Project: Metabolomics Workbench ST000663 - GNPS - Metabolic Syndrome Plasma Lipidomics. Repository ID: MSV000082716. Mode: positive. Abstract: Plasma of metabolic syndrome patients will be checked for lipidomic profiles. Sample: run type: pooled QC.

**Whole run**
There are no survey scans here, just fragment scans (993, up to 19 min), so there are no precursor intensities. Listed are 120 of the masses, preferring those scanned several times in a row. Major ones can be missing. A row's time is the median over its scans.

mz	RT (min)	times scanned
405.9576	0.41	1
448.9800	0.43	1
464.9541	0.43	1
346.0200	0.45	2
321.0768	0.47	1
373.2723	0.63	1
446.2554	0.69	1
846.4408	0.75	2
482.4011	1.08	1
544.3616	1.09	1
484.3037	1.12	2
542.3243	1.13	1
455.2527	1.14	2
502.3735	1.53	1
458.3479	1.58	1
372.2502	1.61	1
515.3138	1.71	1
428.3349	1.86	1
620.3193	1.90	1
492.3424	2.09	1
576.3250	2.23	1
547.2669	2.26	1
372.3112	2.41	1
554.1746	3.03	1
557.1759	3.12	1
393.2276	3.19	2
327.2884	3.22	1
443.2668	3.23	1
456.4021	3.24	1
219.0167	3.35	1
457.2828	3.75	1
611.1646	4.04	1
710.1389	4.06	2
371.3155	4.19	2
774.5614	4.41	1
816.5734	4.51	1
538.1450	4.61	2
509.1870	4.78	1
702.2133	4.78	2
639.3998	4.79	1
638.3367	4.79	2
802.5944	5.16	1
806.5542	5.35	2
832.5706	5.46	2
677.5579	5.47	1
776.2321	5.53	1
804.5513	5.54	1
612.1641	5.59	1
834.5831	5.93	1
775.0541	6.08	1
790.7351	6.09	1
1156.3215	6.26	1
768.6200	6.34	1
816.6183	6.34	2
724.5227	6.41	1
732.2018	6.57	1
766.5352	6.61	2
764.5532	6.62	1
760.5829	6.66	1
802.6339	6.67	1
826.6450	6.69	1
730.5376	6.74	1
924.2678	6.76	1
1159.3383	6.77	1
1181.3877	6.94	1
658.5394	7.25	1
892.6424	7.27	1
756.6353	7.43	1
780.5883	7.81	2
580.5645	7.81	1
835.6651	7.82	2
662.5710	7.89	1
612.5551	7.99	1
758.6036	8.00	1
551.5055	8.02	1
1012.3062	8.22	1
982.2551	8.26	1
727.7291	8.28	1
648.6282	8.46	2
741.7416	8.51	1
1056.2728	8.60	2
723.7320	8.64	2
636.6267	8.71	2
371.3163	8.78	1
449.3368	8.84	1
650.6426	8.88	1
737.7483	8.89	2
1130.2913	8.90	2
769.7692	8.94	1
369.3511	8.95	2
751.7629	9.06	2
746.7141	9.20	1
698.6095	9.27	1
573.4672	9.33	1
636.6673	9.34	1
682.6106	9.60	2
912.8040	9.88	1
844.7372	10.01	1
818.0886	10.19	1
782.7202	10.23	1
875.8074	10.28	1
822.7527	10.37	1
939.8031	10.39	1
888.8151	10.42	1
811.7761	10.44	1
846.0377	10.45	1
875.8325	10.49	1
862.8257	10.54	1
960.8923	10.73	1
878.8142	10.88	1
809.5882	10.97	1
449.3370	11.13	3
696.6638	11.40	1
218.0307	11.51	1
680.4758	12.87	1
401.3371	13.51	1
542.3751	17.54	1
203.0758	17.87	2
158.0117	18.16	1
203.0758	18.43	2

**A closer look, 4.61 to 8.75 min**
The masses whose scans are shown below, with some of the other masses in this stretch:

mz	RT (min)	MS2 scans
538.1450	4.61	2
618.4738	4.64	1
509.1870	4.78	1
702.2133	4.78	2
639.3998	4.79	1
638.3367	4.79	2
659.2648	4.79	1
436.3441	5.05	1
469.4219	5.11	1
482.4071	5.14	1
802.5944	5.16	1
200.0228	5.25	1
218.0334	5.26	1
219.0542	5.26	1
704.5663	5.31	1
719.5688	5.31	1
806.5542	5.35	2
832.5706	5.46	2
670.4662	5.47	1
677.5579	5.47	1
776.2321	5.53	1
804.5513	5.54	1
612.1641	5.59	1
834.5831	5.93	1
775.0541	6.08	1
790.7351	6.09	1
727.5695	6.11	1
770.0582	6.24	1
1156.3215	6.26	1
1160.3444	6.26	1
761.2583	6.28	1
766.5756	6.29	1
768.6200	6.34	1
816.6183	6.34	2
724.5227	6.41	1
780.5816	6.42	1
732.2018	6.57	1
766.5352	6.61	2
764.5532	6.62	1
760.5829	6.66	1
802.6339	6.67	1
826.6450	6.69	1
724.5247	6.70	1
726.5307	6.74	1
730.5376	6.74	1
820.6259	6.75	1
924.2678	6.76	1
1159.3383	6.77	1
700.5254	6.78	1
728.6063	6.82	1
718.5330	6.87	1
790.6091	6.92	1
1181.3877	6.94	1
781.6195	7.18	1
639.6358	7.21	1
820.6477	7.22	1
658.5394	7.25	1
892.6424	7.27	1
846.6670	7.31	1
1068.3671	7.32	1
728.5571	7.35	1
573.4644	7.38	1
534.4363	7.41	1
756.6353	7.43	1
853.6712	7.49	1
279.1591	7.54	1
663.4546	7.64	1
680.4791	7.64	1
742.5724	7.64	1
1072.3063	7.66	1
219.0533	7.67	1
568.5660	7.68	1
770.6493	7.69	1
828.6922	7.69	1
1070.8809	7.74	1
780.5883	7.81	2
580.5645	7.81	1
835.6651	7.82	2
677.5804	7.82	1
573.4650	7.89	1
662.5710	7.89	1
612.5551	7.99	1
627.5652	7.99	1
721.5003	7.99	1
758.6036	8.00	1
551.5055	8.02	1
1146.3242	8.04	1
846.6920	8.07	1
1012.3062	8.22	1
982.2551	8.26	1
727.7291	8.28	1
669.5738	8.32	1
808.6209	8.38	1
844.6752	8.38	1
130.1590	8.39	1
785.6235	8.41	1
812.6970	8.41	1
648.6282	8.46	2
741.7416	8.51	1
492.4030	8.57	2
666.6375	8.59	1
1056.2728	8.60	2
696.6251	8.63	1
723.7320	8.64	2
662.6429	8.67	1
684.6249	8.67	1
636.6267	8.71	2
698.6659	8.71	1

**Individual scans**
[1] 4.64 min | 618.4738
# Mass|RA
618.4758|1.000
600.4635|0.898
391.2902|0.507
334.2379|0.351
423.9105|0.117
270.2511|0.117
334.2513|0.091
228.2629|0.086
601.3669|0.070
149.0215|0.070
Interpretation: C34H68NO6S+; most likely C34H67NO6S as [M+H]+. No structure assigned. This scan alone may not settle the call. Estimated probability 0.87.
Possible structures for C34H67NO6S [M+H]+ (probability):
  CCCCCCC=CCCC(O)C(=O)NC(CS(=O)(=O)O)C(O)CCCCCCCCCCCCCCCCCCC 11%
  CCCCCCCCCCC=CCCCCCCCCC(O)C(=O)NC(CS(=O)(=O)O)C(O)CCCCCCCCC 4%
  CCCCCCCCC=CCCCCC(O)C(=O)NC(CS(=O)(=O)O)C(O)CCCCCCCCCCCCCCC 4%
  CCCCCCCCCCCCC=CCCCCCCCCC(O)C(=O)NC(CS(=O)(=O)O)C(O)CCCCCCC 4%
  CCCCCCCCCCCC=CCCCCCCCCC(O)C(=O)NC(CS(=O)(=O)O)C(O)CCCCCCCC 4%
  not listed 73%
Fragment ions:
  334.2379 C20H32NO3+
  334.2513 C24H32N+
  391.2902 C21H43O4S+
  600.4635 C34H66NO5S+ (H2O lost)
  618.4758 precursor

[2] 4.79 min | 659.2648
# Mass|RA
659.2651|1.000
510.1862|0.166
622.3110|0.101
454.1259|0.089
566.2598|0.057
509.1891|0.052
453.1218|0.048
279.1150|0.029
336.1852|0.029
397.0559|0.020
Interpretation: Tentative composition C33H50KO7P2+. Estimated probability 0.68.
Fragment ions:
  510.1862 C27H37KO3P2+•
  659.2651 precursor

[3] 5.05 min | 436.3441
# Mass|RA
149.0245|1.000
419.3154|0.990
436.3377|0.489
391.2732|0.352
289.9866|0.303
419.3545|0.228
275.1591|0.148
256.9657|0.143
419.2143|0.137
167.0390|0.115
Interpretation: C26H46NO4+; most likely C26H42O4 as [M+NH4]+. No structure assigned. This scan alone may not settle the call. Estimated probability 0.72.
Fragment ions:
  149.0245 C8H5O3+
  419.3154 C26H43O4+ (NH3 lost)
  436.3377 precursor

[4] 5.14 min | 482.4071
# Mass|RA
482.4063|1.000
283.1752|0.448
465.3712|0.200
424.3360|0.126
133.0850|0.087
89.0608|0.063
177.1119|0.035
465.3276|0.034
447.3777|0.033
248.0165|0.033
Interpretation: Tentative composition C25H56NO7+. This scan alone may not settle the call. Estimated probability 0.68.
Possible structures for C25H52O7 [M+NH4]+ (probability):
  CCCCCCCCCCCCCOCCOCCOCCOCCOCCOCCO 8%
  CCCCCCCCCCCC(C)OCCOCCOCCOCCOCCOCCO (in silico) 4%
  not listed 88%
Fragment ions:
  283.1752 C12H27O7+ (C13H29N lost)
  482.4063 precursor

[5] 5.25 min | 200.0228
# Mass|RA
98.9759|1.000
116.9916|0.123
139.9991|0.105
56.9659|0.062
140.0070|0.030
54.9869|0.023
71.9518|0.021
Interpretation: Probably not a sample metabolite as such: calcium adduct ion, CaC6H10NO4+. Estimated probability 0.80.

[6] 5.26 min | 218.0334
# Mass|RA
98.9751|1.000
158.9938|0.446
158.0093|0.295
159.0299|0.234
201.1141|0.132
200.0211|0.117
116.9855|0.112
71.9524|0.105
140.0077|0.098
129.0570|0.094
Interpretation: Probably not a sample metabolite as such: calcium adduct ion, CaC6H12NO5+. Estimated probability 0.62.

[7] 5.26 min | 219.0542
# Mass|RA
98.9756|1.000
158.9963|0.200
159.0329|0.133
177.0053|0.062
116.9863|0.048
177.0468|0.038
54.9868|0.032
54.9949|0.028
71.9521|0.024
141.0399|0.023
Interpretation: Reads as metal adduct ion. Estimated probability 0.60.

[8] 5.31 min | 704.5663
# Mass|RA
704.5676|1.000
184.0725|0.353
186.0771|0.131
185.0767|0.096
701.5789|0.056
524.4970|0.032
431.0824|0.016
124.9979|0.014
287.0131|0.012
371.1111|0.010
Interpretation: Tentative composition C38H79N3O6P+. Another ion of the same compound would help confirm this. Estimated probability 0.71.

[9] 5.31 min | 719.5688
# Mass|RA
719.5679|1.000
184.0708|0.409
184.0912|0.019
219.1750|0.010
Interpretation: Tentative composition C39H80N2O7P+. This scan alone may not settle the call.

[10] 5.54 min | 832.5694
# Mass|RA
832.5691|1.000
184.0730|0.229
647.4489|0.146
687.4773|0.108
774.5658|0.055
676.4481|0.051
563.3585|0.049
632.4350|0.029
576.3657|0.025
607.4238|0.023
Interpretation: Tentative composition C44H83NO11P+. This scan alone may not settle the call. Estimated probability 0.61.
Possible structures for C44H82NO11P [M+H]+ (probability):
  p-isopgf2-pc, CCCCCCCCCCCCCCCC(=O)OCC(COP(=O)([O-])OCC[N+](C)(C)C)OC(=O)CCCC=CCC1C(O)CC(O)C1C=CC(O)CCCCC 12%
  not listed 88%
Fragment ions:
  184.0730 C5H15NO4P+
  576.3657 C29H55NO8P+
  607.4238 C35H59O8+
  647.4489 C31H68O11P+ (C13H15N lost)
  774.5658 C42H81NO9P+ (C2H2O2 lost)
  832.5691 precursor

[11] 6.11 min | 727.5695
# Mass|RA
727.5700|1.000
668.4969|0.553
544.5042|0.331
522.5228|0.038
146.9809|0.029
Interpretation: C39H81N2NaO6P+; most likely C39H81N2O6P as [M+Na]+. No structure assigned. This scan alone may not settle the call. Estimated probability 0.86.
Fragment ions:
  522.5228 C34H68NO2+
  668.4969 C36H72NNaO6P+ (C3H9N lost)
  727.5700 precursor

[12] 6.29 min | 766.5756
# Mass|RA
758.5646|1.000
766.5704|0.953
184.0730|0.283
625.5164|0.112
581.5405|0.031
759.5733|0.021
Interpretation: Ion formula C44H81NO7P+; adduct and structure open.

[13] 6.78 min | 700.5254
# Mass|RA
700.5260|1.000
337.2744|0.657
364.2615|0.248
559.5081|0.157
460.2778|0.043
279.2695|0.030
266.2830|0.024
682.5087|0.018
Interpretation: A weak lead: PE O-34:3, C39H74NO7P, [M+H]+. Estimated probability 0.58.
Fragment ions:
  279.2695 C19H35O+
  337.2744 C21H37O3+
  559.5081 C37H67O3+ (C2H8NO4P lost)
  700.5260 precursor

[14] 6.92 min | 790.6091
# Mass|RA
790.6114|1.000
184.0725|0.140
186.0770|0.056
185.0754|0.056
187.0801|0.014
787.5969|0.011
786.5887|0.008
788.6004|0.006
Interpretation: Tentative composition C45H86NNaO6P+. Another ion of the same compound would help confirm this. Estimated probability 0.90.

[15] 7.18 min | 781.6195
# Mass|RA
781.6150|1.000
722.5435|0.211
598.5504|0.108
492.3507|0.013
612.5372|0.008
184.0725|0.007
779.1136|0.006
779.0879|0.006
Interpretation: C43H87N2NaO6P+; most likely C43H87N2O6P as [M+Na]+. No structure assigned. Estimated probability 0.90. Likely class: Sphingolipids.
Fragment ions:
  722.5435 C40H78NNaO6P+ (C3H9N lost)
  781.6150 precursor

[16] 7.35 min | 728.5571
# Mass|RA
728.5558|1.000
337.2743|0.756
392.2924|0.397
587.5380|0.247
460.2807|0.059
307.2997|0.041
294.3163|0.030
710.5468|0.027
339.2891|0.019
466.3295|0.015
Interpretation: A weak lead: PE O-36:3, C41H78NO7P, [M+H]+. Estimated probability 0.52.
Fragment ions:
  294.3163 C20H40N+
  307.2997 C21H39O+
  337.2743 C21H37O3+
  460.2807 C23H43NO6P+
  587.5380 C39H71O3+ (C2H8NO4P lost)
  728.5558 precursor

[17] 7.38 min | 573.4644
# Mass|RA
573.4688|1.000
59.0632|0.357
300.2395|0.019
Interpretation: Tentative composition C35H66KO3+. Another ion of the same compound would help confirm this.

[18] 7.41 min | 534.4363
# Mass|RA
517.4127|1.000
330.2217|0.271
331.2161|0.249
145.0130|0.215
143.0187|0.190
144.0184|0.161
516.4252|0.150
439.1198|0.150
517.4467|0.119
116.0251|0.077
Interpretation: Tentative composition C30H56N5O3+. Estimated probability 0.59.
Possible structures for C30H55N5O3 [M+H]+ (probability):
  CCCCCCCCCCCCNCC(O)CCCCCCCCCn1c(=O)c2c(ncn2C)n(C)c1=O 32%
  not listed 68%
Fragment ions:
  331.2161 C20H29NO3+•
  516.4252 C30H54N5O2+ (H2O lost)
  517.4127 C30H53N4O3+ (NH3 lost)

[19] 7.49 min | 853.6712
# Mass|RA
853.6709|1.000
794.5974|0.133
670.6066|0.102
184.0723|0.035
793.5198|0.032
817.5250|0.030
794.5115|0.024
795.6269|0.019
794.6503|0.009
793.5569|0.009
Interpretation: Tentative composition C47H95N2NaO7P+. Another ion of the same compound would help confirm this.

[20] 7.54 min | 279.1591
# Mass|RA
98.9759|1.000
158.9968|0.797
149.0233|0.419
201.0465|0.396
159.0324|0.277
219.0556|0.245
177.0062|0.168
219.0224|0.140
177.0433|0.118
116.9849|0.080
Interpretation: Probably not a sample metabolite as such: calcium adduct ion, CaC10H27N2O4+. Estimated probability 0.73.

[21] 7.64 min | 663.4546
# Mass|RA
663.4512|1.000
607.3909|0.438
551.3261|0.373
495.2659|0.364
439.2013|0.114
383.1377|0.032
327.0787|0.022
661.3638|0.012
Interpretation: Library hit: Tris(2,4-di-tert-butylphenyl)phosphate; C42H63O4P; [M+H]+; c1cc(OP(=O)(Oc2ccc(C(C)(C)C)cc2C(C)(C)C)Oc2ccc(C(C)(C)C)cc2C(C)(C)C)c(C(C)(C)C)cc1C(C)(C)C.
Fragment ions:
  439.2013 C26H32O4P+
  495.2659 C30H40O4P+ (C12H24 lost)
  551.3261 C34H48O4P+ (C8H16 lost)
  607.3909 C38H56O4P+ (C4H8 lost)
  663.4512 precursor

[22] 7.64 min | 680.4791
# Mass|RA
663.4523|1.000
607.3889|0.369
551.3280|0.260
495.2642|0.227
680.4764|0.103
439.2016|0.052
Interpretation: Comes out with scan 21, and together they fit one molecule, C42H63O4P, as [M+H]+ there and [M+NH4]+ here. [M+NH4]+ of C42H63O4P; probably Tris(2,4-di-tert-butylphenyl)phosphate, CC(C)(C)c1ccc(OP(=O)(Oc2ccc(C(C)(C)C)cc2C(C)(C)C)Oc2ccc(C(C)(C)C)cc2C(C)(C)C)c(C(C)(C)C)c1 or a near isomer. Estimated probability 0.78. Likely class: Organic phosphoric acids and derivatives.
Possible structures for C42H63O4P [M+NH4]+ (probability):
  Tris(2,4-di-tert-butylphenyl)phosphate, CC(C)(C)c1ccc(OP(=O)(Oc2ccc(C(C)(C)C)cc2C(C)(C)C)Oc2ccc(C(C)(C)C)cc2C(C)(C)C)c(C(C)(C)C)c1 39%
  tris(3,5-ditert-butylphenyl) phosphate, CC(C)(C)c1cc(OP(=O)(Oc2cc(C(C)(C)C)cc(C(C)(C)C)c2)Oc2cc(C(C)(C)C)cc(C(C)(C)C)c2)cc(C(C)(C)C)c1 4%
  not listed 57%
Fragment ions:
  439.2016 C26H32O4P+
  495.2642 C30H40O4P+ (C12H27N lost)
  551.3280 C34H48O4P+ (C8H19N lost)
  607.3889 C38H56O4P+ (C4H11N lost)
  663.4523 C42H64O4P+ (NH3 lost)
  680.4764 precursor

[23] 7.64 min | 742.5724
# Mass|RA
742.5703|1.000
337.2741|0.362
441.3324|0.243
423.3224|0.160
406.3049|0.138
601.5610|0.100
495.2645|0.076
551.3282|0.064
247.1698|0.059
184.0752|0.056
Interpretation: Tentative composition C42H81NO7P+. Estimated probability 0.79. Likely class: Glycerophospholipids.
Fragment ions:
  184.0752 C12H10NO+
  247.1698 C16H23O2+
  337.2741 C21H37O3+
  423.3224 C22H48O5P+
  441.3324 C22H50O6P+
  742.5703 precursor

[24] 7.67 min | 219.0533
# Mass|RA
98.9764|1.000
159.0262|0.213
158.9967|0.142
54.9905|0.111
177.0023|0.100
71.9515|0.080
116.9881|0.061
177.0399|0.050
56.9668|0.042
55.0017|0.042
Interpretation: Reads as metal adduct ion. Estimated probability 0.60.

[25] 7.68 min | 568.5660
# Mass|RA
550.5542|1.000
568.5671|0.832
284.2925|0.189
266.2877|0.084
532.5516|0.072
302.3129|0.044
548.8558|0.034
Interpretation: C36H74NO3+; most likely C36H73NO3 as [M+H]+. No structure assigned. This scan alone may not settle the call. Estimated probability 0.75.
Fragment ions:
  550.5542 C36H72NO2+ (H2O lost)
  568.5671 precursor

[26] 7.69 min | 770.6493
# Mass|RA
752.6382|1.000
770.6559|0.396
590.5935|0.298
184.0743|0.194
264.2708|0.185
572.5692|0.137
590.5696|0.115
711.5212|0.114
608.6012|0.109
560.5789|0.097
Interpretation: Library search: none. Formula: undetermined. Precursor loses H2O to 752.6382, C6H10O5 to 608.6012.

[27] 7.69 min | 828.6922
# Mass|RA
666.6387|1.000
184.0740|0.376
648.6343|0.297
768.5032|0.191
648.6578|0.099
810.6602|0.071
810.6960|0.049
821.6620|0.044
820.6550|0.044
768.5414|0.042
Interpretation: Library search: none. Formula: undetermined. Precursor loses C6H10O5 to 666.6387, C6H12O6 to 648.6343.

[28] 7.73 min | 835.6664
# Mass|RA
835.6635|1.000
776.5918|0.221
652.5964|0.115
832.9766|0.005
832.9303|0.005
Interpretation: Probably SM 44:5;O2, C49H92N2O6P, as [M]+. Estimated probability 0.78.
Fragment ions:
  776.5918 C46H83NO6P+ (C3H9N lost)
  835.6635 precursor

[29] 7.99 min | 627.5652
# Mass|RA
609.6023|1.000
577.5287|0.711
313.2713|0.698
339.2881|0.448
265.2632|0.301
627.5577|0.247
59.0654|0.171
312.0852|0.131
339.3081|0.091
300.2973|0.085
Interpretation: Ion formula C37H75N2O5+; adduct and structure open. Another ion of the same compound would help confirm this.

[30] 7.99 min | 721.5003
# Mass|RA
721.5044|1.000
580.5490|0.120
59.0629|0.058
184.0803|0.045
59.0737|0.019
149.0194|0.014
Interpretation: Tentative composition C44H70N2O4P+. Another ion of the same compound would help confirm this.

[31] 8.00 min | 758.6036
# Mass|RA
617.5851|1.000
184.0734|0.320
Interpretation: Tentative composition C43H85NO7P+. Estimated probability 0.83. Likely class: Glycerophospholipids.
Fragment ions:
  184.0734 C5H15NO4P+
  617.5851 C41H77O3+ (C2H8NO4P lost)

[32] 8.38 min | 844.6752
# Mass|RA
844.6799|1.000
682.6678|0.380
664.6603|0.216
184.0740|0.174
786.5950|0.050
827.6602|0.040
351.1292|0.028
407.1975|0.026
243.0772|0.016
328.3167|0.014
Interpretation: C48H95NO8P+; most likely C48H94NO8P as [M+H]+. No structure assigned. This scan alone may not settle the call. Estimated probability 0.71.
Fragment ions:
  184.0740 C5H15NO4P+
  243.0772 C11H16O4P+
  407.1975 C22H32O5P+
  664.6603 C43H86NO3+ (C5H9O5P lost)
  682.6678 C43H88NO4+ (C5H7O4P lost)
  844.6799 precursor

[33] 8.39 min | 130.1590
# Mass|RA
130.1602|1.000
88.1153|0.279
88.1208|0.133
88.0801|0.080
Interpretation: Ion formula C8H20N+; adduct and structure open.

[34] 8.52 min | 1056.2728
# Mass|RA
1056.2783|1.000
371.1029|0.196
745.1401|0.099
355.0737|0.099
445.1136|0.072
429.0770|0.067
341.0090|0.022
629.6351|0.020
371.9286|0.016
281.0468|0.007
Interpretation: Reads as siloxane background ion. This scan alone may not settle the call. Estimated probability 0.93.

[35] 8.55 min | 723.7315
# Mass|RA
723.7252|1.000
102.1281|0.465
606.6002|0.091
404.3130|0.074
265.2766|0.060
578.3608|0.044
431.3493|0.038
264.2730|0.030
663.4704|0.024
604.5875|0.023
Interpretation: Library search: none. Ranked ion formulas (unconfirmed): C46H95N2O3+, score 0.17. Fragments with one fitting formula: 102.1281 C6H16N+.

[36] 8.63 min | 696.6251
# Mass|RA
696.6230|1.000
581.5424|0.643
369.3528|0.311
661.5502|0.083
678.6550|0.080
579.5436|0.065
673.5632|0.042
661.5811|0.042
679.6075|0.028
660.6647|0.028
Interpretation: Ion formula C44H83NNaO3+; adduct and structure open. Another ion of the same compound would help confirm this.

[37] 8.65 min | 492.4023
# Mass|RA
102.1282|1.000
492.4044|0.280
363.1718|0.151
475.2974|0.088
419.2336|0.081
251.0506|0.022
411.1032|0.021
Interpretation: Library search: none. Ranked ion formulas (unconfirmed): C30H54NO4+, score 0.36. Fragments with one fitting formula: 102.1282 C6H16N+.

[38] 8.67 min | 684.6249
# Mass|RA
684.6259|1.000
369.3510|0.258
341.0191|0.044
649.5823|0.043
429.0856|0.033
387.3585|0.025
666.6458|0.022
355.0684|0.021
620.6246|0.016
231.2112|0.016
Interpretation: A weak lead: Cer 43:2;O2, C43H83NO3, [M+Na]+. Another ion of the same compound would help confirm this. Estimated probability 0.55.
Fragment ions:
  231.2112 C17H27+
  387.3585 C25H48NaO+
  684.6259 precursor

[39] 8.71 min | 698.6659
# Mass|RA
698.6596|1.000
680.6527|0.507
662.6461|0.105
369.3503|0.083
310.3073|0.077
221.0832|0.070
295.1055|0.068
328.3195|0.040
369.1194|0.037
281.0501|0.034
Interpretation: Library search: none. Ranked ion formulas (unconfirmed): C43H88NO5+, score 0.96. The first would be C43H87NO5 as [M+H]+. If C43H88NO5+: fragments: 680.6527 C43H86NO4+, 662.6461 C43H84NO3+, 369.3503 C27H45+, 328.3195 C20H42NO2+. Precursor loses 2 H2O to 662.6461.

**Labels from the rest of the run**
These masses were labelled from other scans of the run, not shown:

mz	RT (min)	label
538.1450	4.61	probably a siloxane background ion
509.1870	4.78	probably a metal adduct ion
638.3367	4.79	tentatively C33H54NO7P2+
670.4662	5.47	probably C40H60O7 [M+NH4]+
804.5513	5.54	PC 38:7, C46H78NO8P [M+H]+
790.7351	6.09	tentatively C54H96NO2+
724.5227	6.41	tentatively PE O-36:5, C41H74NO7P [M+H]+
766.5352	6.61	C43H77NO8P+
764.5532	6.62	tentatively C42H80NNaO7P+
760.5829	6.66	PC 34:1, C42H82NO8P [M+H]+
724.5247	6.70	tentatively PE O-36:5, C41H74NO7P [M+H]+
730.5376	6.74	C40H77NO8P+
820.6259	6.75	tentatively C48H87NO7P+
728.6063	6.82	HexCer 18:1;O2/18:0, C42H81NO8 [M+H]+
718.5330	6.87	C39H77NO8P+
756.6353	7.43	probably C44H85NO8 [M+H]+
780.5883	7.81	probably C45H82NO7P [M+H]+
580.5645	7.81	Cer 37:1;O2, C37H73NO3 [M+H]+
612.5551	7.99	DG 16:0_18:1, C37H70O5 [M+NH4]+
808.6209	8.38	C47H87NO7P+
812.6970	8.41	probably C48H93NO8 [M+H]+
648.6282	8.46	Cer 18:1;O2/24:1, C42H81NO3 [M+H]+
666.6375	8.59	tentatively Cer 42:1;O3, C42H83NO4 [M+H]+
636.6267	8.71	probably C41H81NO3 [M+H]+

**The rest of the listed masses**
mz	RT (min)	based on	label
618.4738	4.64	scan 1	probably C34H67NO6S [M+H]+
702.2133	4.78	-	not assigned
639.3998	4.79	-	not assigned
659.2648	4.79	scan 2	tentatively C33H50KO7P2+
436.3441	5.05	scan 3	probably C26H42O4 [M+NH4]+
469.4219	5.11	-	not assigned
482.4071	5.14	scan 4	tentatively C25H56NO7+
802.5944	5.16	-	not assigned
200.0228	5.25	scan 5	probably a calcium adduct ion
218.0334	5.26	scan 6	probably a calcium adduct ion
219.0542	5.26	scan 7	probably a metal adduct ion
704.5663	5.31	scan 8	tentatively C38H79N3O6P+
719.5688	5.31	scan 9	tentatively C39H80N2O7P+
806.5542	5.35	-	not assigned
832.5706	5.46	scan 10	tentatively C44H83NO11P+
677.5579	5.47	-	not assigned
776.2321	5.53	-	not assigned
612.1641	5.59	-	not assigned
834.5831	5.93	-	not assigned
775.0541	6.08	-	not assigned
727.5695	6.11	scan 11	probably C39H81N2O6P [M+Na]+
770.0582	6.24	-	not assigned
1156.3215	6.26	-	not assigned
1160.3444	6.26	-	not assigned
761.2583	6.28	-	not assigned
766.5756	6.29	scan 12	probably C44H81NO7P+
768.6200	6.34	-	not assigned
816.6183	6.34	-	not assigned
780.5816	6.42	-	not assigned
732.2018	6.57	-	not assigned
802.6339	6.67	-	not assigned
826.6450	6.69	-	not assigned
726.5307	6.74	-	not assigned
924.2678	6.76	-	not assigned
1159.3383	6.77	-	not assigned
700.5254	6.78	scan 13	tentatively PE O-34:3, C39H74NO7P [M+H]+
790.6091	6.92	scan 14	tentatively C45H86NNaO6P+
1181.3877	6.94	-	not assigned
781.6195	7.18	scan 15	probably C43H87N2O6P [M+Na]+
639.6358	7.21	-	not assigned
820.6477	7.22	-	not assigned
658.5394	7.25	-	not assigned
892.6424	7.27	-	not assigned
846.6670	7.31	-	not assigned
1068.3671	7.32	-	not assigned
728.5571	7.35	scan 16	tentatively PE O-36:3, C41H78NO7P [M+H]+
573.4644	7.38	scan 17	tentatively C35H66KO3+
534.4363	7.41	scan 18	tentatively C30H56N5O3+
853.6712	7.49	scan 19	tentatively C47H95N2NaO7P+
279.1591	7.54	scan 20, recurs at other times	probably a calcium adduct ion (perhaps background, or a peak's tail)
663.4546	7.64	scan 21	putatively Tris(2,4-di-tert-butylphenyl)phosphate, C42H63O4P [M+H]+, usually a lab contaminant
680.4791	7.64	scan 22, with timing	probably [M+NH4]+ of the molecule that gives 663.4546 (putatively Tris(2,4-di-tert-butylphenyl)phosphate), usually a lab contaminant
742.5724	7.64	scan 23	tentatively C42H81NO7P+
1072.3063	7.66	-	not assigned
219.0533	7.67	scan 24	probably a metal adduct ion
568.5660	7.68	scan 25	probably C36H73NO3 [M+H]+
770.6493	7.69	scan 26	not assigned
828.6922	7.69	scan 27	not assigned
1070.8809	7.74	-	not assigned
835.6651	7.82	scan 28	likely SM 44:5;O2, C49H92N2O6P [M]+
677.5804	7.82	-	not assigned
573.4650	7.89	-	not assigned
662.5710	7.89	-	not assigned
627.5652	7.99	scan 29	probably C37H75N2O5+
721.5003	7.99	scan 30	tentatively C44H70N2O4P+
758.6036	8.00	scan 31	tentatively C43H85NO7P+
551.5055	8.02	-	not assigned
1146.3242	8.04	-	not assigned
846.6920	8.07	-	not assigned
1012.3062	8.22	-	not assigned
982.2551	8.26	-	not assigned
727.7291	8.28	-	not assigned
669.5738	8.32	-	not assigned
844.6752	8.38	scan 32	probably C48H94NO8P [M+H]+
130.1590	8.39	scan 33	probably C8H20N+
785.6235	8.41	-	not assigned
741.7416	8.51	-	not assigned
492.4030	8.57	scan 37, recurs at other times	not assigned (perhaps background, or a peak's tail)
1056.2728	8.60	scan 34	probably a siloxane background ion
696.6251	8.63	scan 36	probably C44H83NNaO3+
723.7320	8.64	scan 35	not assigned
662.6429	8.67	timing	probably [M+H]+ of the molecule that gives 684.6249 (tentatively Cer 43:2;O2)
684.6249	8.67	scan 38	tentatively Cer 43:2;O2, C43H83NO3 [M+Na]+
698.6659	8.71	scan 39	not assigned

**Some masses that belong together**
- At 7.64 min, 2 masses probably come from one molecule, putatively Tris(2,4-di-tert-butylphenyl)phosphate (C42H63O4P), usually a lab contaminant: 663.4546 [M+H]+ and 680.4791 [M+NH4]+.
- At 8.67 min, 2 masses probably come from one molecule, tentatively Cer 43:2;O2 (C43H83NO3): 684.6249 [M+Na]+ and 662.6429 [M+H]+.